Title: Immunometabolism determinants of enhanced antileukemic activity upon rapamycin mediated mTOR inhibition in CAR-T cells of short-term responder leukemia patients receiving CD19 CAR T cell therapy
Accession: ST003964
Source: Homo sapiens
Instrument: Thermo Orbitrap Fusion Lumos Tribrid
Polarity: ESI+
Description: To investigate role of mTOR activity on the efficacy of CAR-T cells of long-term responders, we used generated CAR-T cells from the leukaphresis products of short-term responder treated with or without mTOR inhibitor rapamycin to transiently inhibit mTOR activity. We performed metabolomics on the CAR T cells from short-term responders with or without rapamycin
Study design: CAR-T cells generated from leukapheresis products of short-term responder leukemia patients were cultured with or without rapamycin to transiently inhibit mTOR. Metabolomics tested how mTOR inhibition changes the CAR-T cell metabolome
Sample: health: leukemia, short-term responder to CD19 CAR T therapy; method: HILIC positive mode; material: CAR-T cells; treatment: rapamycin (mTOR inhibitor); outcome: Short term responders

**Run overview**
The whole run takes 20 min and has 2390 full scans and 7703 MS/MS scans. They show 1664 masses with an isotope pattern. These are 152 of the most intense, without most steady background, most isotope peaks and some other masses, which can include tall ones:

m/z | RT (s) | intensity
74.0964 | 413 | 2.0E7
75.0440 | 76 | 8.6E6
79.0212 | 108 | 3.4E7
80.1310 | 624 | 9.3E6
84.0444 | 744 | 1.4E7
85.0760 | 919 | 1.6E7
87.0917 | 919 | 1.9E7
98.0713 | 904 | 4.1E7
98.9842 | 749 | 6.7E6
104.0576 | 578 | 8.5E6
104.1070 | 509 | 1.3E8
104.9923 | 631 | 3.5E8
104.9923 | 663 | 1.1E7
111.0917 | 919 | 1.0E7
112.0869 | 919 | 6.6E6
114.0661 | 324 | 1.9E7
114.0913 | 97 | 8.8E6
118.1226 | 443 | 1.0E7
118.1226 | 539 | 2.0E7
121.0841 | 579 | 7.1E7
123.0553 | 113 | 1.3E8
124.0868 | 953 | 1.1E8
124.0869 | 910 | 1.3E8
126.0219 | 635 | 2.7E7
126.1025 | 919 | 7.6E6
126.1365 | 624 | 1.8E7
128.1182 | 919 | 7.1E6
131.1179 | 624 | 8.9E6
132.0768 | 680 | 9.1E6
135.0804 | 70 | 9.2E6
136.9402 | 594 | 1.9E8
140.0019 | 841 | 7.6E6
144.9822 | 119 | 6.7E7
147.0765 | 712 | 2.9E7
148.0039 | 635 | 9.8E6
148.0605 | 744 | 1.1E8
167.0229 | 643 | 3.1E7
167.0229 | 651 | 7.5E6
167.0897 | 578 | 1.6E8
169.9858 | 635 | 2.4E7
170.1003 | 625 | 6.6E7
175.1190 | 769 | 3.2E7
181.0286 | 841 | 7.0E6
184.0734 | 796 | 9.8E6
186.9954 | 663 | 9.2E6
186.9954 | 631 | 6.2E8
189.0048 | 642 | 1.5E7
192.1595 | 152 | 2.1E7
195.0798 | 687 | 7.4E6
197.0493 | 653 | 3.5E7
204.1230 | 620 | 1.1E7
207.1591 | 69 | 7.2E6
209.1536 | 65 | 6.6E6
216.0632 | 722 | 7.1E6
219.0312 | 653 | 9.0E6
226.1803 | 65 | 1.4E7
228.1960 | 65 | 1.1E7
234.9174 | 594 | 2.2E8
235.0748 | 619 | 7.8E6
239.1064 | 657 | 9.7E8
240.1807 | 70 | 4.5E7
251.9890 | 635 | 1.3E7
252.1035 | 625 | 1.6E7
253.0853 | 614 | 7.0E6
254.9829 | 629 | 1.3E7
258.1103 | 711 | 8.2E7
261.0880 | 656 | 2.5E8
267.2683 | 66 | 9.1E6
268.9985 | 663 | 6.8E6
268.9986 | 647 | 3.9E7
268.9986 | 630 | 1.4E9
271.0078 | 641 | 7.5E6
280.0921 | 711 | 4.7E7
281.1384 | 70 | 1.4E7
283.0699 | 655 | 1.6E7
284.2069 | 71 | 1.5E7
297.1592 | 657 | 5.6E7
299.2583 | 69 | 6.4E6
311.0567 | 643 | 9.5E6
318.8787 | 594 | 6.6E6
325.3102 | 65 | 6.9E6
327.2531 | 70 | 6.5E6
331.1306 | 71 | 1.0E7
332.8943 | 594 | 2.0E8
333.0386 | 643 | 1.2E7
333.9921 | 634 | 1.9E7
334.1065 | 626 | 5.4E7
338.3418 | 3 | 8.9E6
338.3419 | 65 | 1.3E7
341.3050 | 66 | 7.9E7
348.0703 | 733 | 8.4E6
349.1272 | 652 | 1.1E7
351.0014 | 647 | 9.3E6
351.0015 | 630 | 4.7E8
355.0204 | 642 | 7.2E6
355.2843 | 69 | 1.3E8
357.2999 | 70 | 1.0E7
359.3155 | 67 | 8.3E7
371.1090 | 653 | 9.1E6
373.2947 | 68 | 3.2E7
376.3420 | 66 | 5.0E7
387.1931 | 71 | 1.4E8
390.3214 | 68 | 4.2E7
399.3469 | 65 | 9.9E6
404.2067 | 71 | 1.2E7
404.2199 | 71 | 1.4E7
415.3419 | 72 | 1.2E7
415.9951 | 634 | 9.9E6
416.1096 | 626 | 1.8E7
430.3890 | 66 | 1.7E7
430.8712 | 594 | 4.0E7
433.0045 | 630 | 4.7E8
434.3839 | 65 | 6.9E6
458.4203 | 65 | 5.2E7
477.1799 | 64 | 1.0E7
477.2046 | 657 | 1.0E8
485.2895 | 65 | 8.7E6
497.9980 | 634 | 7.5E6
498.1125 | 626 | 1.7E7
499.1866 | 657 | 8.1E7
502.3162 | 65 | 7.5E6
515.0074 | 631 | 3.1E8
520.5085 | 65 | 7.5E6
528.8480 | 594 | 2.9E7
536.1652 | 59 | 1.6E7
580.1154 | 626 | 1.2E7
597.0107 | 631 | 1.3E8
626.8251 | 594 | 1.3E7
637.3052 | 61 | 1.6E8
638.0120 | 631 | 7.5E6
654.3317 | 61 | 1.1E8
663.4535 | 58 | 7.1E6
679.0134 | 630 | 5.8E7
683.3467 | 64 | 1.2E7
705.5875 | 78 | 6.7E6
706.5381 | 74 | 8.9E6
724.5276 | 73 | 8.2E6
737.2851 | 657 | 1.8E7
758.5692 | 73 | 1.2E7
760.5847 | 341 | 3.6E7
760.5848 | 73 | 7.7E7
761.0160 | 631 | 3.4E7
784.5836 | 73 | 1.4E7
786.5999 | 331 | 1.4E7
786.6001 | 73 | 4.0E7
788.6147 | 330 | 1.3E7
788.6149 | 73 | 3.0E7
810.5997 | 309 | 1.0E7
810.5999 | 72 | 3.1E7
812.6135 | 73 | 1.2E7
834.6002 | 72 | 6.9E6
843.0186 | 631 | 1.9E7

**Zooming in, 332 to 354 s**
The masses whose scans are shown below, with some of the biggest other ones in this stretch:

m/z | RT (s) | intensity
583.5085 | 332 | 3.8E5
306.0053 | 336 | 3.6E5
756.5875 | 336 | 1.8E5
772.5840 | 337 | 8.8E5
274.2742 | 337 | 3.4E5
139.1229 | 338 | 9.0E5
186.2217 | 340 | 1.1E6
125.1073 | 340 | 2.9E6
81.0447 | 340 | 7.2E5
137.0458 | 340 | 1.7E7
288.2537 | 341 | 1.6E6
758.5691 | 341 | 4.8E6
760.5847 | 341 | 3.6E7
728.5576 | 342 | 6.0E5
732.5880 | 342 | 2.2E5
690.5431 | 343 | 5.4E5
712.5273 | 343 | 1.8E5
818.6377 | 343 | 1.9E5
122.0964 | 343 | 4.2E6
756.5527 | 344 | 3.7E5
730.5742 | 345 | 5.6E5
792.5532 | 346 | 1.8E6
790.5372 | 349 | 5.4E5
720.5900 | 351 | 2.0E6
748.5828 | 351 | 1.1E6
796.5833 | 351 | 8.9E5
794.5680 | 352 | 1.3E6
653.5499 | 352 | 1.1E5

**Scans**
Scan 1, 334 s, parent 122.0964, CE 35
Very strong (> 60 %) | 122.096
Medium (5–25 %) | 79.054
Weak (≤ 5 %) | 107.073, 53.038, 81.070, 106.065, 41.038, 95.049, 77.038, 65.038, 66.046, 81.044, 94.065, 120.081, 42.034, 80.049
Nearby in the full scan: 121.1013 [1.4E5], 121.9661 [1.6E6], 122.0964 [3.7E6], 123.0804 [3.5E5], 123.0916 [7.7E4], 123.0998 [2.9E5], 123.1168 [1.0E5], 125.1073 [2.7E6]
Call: Ion C8H12N+, likely [M+H]+ of C8H11N; structure open. Class: Pyridines and derivatives.
Possible structures for C8H11N [M+H]+ (probability): 2,4,6-Trimethylpyridine, Cc1cc(C)nc(C)c1 (0.47) | 2,3,6-trimethylpyridine, Cc1ccc(C)c(C)n1 (0.15) | not listed (0.38)
Assigned peaks: 41.038 C3H5+ | 42.034 C2H4N+ | 53.038 C4H5+ | 65.038 C5H5+ | 77.038 C6H5+ | 79.054 C6H7+ | 81.070 C6H9+ | 94.065 C6H8N+ | 106.065 C7H8N+ | 107.073 C7H9N+• | 122.096 precursor

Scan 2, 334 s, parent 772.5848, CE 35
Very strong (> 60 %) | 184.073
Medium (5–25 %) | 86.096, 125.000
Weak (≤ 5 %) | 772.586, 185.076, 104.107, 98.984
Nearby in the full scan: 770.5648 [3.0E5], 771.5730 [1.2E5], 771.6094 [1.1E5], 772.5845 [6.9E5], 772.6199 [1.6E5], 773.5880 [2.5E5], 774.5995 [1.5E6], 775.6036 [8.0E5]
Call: Ion formula C43H83NO8P+; adduct and structure open. Class: Glycerophospholipids.
Assigned peaks: 86.096 C5H12N+ | 125.000 C2H6O4P+ | 184.073 C5H15NO4P+ | 772.586 precursor

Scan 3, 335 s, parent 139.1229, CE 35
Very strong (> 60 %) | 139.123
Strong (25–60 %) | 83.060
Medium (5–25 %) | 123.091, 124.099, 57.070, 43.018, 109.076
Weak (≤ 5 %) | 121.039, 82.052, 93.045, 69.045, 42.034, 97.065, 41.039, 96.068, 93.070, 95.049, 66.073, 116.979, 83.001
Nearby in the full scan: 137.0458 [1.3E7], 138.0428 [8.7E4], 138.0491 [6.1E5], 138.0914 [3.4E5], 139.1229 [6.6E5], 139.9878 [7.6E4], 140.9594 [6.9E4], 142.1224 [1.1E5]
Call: Ion formula C8H15N2+; adduct and structure open.
Possible structures (probability): 5-tert-butyl-2-methyl-1H-imidazole, Cc1ncc(C(C)(C)C)[nH]1 as [M+H]+ (0.05) | C4mim, CCCCn1cc[n+](C)c1 as [M]+ (0.04) | 2-tert-butyl-1,4-dihydropyrazine, CC(C)(C)C1=CNC=CN1 as [M+H]+ (0.03) | not listed (0.88)
Assigned peaks: 41.039 C3H5+ | 42.034 C2H4N+ | 57.070 C4H9+ | 69.045 C3H5N2+ | 83.060 C4H7N2+ | 93.070 C7H9+ | 109.076 C6H9N2+ | 123.091 C7H11N2+ | 139.123 precursor

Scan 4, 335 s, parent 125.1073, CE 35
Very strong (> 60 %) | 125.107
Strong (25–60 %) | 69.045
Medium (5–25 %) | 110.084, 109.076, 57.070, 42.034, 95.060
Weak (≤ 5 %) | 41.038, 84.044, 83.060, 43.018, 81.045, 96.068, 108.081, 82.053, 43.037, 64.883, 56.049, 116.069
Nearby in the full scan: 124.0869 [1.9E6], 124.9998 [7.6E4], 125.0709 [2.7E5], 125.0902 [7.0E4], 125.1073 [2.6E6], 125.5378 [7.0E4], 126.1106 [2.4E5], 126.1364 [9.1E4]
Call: Ion formula C7H13N2+; adduct and structure open. Class: Azoles.
Assigned peaks: 41.038 C3H5+ | 42.034 C2H4N+ | 57.070 C4H9+ | 69.045 C3H5N2+ | 83.060 C4H7N2+ | 95.060 C5H7N2+ | 109.076 C6H9N2+ | 125.107 precursor

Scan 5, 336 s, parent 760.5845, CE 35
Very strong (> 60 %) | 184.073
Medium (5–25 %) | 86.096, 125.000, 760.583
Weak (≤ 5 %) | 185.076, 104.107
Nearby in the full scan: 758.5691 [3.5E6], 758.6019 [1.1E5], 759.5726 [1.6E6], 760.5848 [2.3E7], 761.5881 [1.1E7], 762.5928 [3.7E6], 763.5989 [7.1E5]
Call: phosphatidylcholine; PC 34:1; C42H82NO8P; [M+H]+. Sum composition; the individual chains are not resolved.
Assigned peaks: 86.096 C5H12N+ | 125.000 C2H6O4P+ | 184.073 C5H15NO4P+ | 760.583 precursor

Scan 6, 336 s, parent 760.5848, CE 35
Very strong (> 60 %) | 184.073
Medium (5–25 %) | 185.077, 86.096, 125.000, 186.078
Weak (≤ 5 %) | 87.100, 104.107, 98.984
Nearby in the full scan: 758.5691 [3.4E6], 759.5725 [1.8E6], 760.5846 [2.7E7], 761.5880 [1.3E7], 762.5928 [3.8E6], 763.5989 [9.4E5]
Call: Fragments are those of a phosphatidylcholine. Mass fits PC 34:1, C42H82NO8P, as [M+H]+. Sum composition; the individual chains are not resolved.
Assigned peaks: 86.096 C5H12N+ | 125.000 C2H6O4P+ | 184.073 C5H15NO4P+

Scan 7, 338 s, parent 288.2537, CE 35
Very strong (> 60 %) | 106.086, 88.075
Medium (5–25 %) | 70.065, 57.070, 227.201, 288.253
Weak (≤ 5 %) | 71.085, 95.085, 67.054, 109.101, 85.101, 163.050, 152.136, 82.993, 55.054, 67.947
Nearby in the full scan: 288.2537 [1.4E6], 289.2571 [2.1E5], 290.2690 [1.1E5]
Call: [M+H]+, C16H33NO3, CCCCCCCCCCCC(=O)N(CCO)CCO, Lauryl diethanolamide [level 2] The spectrum does not place double bonds or branches.
Assigned peaks: 57.070 C4H9+ | 67.054 C5H7+ | 70.065 C4H8N+ | 71.085 C5H11+ | 85.101 C6H13+ | 88.075 C4H10NO+ | 95.085 C7H11+ | 106.086 C4H12NO2+ | 109.101 C8H13+ | 227.201 C14H27O2+ | 288.253 precursor

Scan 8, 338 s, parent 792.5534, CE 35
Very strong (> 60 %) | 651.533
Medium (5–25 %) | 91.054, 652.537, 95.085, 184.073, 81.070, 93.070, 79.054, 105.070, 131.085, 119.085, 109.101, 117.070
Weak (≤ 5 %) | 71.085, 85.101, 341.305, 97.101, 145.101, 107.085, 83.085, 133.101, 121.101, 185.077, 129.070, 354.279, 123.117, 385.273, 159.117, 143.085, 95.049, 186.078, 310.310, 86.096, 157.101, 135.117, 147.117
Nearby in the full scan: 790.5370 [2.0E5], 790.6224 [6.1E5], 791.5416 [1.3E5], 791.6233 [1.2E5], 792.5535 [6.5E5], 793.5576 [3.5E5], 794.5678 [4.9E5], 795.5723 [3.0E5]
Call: Ion formula C45H79NO8P+; adduct and structure open. Class: Glycerophospholipids.
Assigned peaks: 71.085 C5H11+ | 79.054 C6H7+ | 81.070 C6H9+ | 83.085 C6H11+ | 85.101 C6H13+ | 91.054 C7H7+ | 93.070 C7H9+ | 95.085 C7H11+ | 97.101 C7H13+ | 105.070 C8H9+ | 107.085 C8H11+ | 109.101 C8H13+ | 117.070 C9H9+ | 119.085 C9H11+ | 131.085 C10H11+ | 145.101 C11H13+ | 184.073 C5H15NO4P+ | 341.305 C21H41O3+ | 651.533 C43H71O4+

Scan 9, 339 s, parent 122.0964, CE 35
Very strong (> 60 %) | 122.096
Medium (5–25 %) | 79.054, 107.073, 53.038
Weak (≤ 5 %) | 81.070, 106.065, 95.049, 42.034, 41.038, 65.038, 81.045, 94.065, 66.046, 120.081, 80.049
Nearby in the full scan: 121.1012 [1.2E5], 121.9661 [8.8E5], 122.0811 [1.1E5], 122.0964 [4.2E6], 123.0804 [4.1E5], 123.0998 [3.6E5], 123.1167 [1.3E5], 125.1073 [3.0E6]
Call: Ion C8H12N+, likely [M+H]+ of C8H11N; structure open. Class: Pyridines and derivatives.
Possible structures for C8H11N [M+H]+ (probability): 2,4,6-Trimethylpyridine, Cc1cc(C)nc(C)c1 (0.47) | 2,3,6-trimethylpyridine, Cc1ccc(C)c(C)n1 (0.15) | not listed (0.38)
Assigned peaks: 41.038 C3H5+ | 42.034 C2H4N+ | 53.038 C4H5+ | 65.038 C5H5+ | 79.054 C6H7+ | 81.070 C6H9+ | 94.065 C6H8N+ | 106.065 C7H8N+ | 107.073 C7H9N+• | 122.096 precursor

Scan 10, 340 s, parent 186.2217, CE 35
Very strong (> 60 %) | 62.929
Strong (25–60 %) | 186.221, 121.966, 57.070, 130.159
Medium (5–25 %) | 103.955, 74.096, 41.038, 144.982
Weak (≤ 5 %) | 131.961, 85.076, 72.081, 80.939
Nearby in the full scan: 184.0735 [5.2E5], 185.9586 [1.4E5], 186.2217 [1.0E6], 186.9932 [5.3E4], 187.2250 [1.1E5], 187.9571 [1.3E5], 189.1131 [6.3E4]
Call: Ion formula C12H28N+; adduct and structure open. Much of the strong signal is not assigned to this ion.

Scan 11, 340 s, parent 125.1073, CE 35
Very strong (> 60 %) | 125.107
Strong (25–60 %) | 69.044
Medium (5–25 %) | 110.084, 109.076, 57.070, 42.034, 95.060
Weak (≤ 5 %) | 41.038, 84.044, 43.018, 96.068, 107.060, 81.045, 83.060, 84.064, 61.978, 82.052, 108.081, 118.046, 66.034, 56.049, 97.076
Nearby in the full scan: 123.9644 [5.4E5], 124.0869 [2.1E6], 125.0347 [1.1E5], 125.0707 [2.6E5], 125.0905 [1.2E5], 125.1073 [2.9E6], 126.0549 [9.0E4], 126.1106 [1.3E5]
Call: Ion formula C7H13N2+; adduct and structure open. Class: Azoles.
Assigned peaks: 41.038 C3H5+ | 42.034 C2H4N+ | 57.070 C4H9+ | 69.044 C3H5N2+ | 95.060 C5H7N2+ | 109.076 C6H9N2+ | 125.107 precursor

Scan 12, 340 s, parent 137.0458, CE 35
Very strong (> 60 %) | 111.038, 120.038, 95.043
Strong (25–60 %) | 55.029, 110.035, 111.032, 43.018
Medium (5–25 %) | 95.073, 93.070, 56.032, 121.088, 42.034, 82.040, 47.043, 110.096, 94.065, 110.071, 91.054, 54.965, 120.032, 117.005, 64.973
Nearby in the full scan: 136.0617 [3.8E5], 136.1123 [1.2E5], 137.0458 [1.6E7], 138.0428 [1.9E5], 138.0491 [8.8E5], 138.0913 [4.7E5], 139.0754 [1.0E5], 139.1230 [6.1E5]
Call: Ion formula C5H5N4O+; adduct and structure open. This scan alone may not settle the call. Much of the strong signal is not assigned to this ion.

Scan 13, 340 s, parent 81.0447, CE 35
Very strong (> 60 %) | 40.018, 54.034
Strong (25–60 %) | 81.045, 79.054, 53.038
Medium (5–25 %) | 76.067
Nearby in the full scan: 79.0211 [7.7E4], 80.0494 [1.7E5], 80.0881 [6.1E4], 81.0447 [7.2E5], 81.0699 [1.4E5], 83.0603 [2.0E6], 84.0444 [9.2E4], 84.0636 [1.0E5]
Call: Ion formula C4H5N2+; adduct and structure open.
Assigned peaks: 40.018 C2H2N+ | 54.034 C3H4N+ | 81.045 precursor

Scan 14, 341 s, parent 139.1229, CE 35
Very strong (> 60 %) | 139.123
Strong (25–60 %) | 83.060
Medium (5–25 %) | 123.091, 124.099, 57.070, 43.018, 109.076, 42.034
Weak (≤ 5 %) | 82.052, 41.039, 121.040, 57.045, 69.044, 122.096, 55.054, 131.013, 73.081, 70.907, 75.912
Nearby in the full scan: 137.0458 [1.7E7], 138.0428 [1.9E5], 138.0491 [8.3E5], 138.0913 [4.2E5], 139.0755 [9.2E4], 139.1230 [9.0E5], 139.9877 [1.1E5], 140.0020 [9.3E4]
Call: Ion formula C8H15N2+; adduct and structure open.
Possible structures (probability): 5-tert-butyl-2-methyl-1H-imidazole, Cc1ncc(C(C)(C)C)[nH]1 as [M+H]+ (0.05) | C4mim, CCCCn1cc[n+](C)c1 as [M]+ (0.04) | 2-tert-butyl-1,4-dihydropyrazine, CC(C)(C)C1=CNC=CN1 as [M+H]+ (0.03) | not listed (0.88)
Assigned peaks: 41.039 C3H5+ | 42.034 C2H4N+ | 55.054 C4H7+ | 57.045 C2H5N2+ | 57.070 C4H9+ | 69.044 C3H5N2+ | 83.060 C4H7N2+ | 109.076 C6H9N2+ | 122.096 C8H12N+ | 123.091 C7H11N2+ | 139.123 precursor

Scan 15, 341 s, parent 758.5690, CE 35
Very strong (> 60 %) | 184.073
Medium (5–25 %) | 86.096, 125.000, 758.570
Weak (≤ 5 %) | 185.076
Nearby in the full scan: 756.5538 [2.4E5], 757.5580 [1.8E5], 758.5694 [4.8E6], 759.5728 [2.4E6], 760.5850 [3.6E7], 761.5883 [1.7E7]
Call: [M+H]+ of PC 34:2, C42H80NO8P.
Assigned peaks: 86.096 C5H12N+ | 125.000 C2H6O4P+ | 184.073 C5H15NO4P+ | 758.570 precursor

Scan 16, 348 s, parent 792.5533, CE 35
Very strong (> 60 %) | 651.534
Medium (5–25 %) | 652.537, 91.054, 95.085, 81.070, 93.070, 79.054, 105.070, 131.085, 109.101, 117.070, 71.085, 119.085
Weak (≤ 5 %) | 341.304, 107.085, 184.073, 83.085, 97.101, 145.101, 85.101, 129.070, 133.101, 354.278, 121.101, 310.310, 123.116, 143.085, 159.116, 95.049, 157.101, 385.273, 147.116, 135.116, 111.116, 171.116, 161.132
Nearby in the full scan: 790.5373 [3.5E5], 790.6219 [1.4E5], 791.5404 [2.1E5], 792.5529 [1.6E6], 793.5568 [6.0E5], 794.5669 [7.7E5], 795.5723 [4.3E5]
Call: Fragments are those of a phosphatidylethanolamine. Mass fits PE 40:6, C45H78NO8P, as [M+H]+. Sum composition; the individual chains are not resolved.
Assigned peaks: 71.085 C5H11+ | 79.054 C6H7+ | 81.070 C6H9+ | 91.054 C7H7+ | 93.070 C7H9+ | 95.085 C7H11+ | 105.070 C8H9+ | 107.085 C8H11+ | 109.101 C8H13+ | 117.070 C9H9+ | 119.085 C9H11+ | 131.085 C10H11+ | 341.304 C21H41O3+ | 651.534 C43H71O4+

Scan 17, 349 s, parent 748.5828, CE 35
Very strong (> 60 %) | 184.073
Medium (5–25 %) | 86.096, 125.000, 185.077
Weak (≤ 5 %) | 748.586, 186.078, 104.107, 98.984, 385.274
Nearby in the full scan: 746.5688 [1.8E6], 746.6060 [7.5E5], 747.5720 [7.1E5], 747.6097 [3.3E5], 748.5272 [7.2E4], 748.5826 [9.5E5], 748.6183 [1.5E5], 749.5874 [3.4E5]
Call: Fragments are those of a phosphatidylcholine. Mass fits PC 33:0, C41H82NO8P, as [M+H]+.
Assigned peaks: 86.096 C5H12N+ | 125.000 C2H6O4P+ | 184.073 C5H15NO4P+ | 748.586 precursor

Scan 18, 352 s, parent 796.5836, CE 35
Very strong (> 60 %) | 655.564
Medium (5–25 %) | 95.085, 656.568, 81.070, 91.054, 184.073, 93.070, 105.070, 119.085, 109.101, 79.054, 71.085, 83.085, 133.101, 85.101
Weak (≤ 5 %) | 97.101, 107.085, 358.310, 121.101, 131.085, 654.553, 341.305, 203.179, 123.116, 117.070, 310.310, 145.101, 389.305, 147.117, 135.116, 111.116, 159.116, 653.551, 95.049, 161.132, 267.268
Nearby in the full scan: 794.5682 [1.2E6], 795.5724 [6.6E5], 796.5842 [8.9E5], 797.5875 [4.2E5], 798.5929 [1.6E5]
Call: Ion formula C45H83NO8P+; adduct and structure open. Class: Glycerophospholipids.
Assigned peaks: 71.085 C5H11+ | 79.054 C6H7+ | 81.070 C6H9+ | 83.085 C6H11+ | 85.101 C6H13+ | 91.054 C7H7+ | 93.070 C7H9+ | 95.085 C7H11+ | 97.101 C7H13+ | 105.070 C8H9+ | 107.085 C8H11+ | 109.101 C8H13+ | 119.085 C9H11+ | 133.101 C10H13+ | 184.073 C5H15NO4P+ | 655.564 C43H75O4+

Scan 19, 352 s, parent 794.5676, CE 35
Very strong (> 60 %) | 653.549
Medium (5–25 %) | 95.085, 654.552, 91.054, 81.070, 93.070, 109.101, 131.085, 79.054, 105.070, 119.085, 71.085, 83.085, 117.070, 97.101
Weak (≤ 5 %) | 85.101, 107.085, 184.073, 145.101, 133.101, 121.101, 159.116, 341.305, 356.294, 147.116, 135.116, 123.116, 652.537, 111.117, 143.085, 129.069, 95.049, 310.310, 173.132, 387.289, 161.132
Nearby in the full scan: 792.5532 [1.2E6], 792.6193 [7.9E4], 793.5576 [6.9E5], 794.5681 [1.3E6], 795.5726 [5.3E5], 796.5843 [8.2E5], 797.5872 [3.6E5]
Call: PE 40:5, C45H80NO8P, [M+H]+; phosphatidylethanolamine by its class-specific fragments.
Assigned peaks: 71.085 C5H11+ | 79.054 C6H7+ | 81.070 C6H9+ | 83.085 C6H11+ | 85.101 C6H13+ | 91.054 C7H7+ | 93.070 C7H9+ | 95.085 C7H11+ | 97.101 C7H13+ | 105.070 C8H9+ | 107.085 C8H11+ | 109.101 C8H13+ | 117.070 C9H9+ | 119.085 C9H11+ | 131.085 C10H11+ | 653.549 C43H73O4+

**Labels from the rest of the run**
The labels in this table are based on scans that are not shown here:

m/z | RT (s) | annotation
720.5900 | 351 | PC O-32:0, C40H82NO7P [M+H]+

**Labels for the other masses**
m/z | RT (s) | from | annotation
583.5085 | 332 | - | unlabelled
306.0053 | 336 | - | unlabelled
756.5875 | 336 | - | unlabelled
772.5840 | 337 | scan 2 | C43H83NO8P+
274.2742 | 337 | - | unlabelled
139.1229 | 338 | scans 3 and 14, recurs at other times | C8H15N2+ (perhaps background, or a peak's tail)
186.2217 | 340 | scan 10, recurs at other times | probably C12H28N+ (the spectrum may be mixed) (perhaps background, or a peak's tail)
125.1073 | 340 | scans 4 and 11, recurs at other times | C7H13N2+ (perhaps background, or a peak's tail)
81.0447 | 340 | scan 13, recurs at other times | C4H5N2+ (perhaps background, or a peak's tail)
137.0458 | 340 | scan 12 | probably C5H5N4O+ (the spectrum may be mixed)
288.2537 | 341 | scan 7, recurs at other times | putatively Lauryl diethanolamide or an isomer, C16H33NO3 [M+H]+, usually a lab contaminant (perhaps background, or a peak's tail)
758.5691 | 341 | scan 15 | PC 34:2, C42H80NO8P [M+H]+
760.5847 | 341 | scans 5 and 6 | PC 34:1, C42H82NO8P [M+H]+
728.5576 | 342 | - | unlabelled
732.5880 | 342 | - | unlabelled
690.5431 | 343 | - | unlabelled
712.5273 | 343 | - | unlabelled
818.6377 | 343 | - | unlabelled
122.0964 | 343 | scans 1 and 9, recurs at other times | probably C8H11N [M+H]+ (perhaps background, or a peak's tail)
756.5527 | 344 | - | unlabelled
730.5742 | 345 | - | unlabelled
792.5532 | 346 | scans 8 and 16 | PE 40:6, C45H78NO8P [M+H]+
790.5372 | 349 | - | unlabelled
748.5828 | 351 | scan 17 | PC 33:0, C41H82NO8P [M+H]+
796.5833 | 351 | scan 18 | C45H83NO8P+
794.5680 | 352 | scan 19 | PE 40:5, C45H80NO8P [M+H]+
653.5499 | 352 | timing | probably an in-source fragment of the molecule that gives 794.5680 (PE 40:5)

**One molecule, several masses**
- At 352 s, 2 masses probably come from one molecule, PE 40:5 (C45H80NO8P): 794.5680 [M+H]+ and 653.5499 fragment.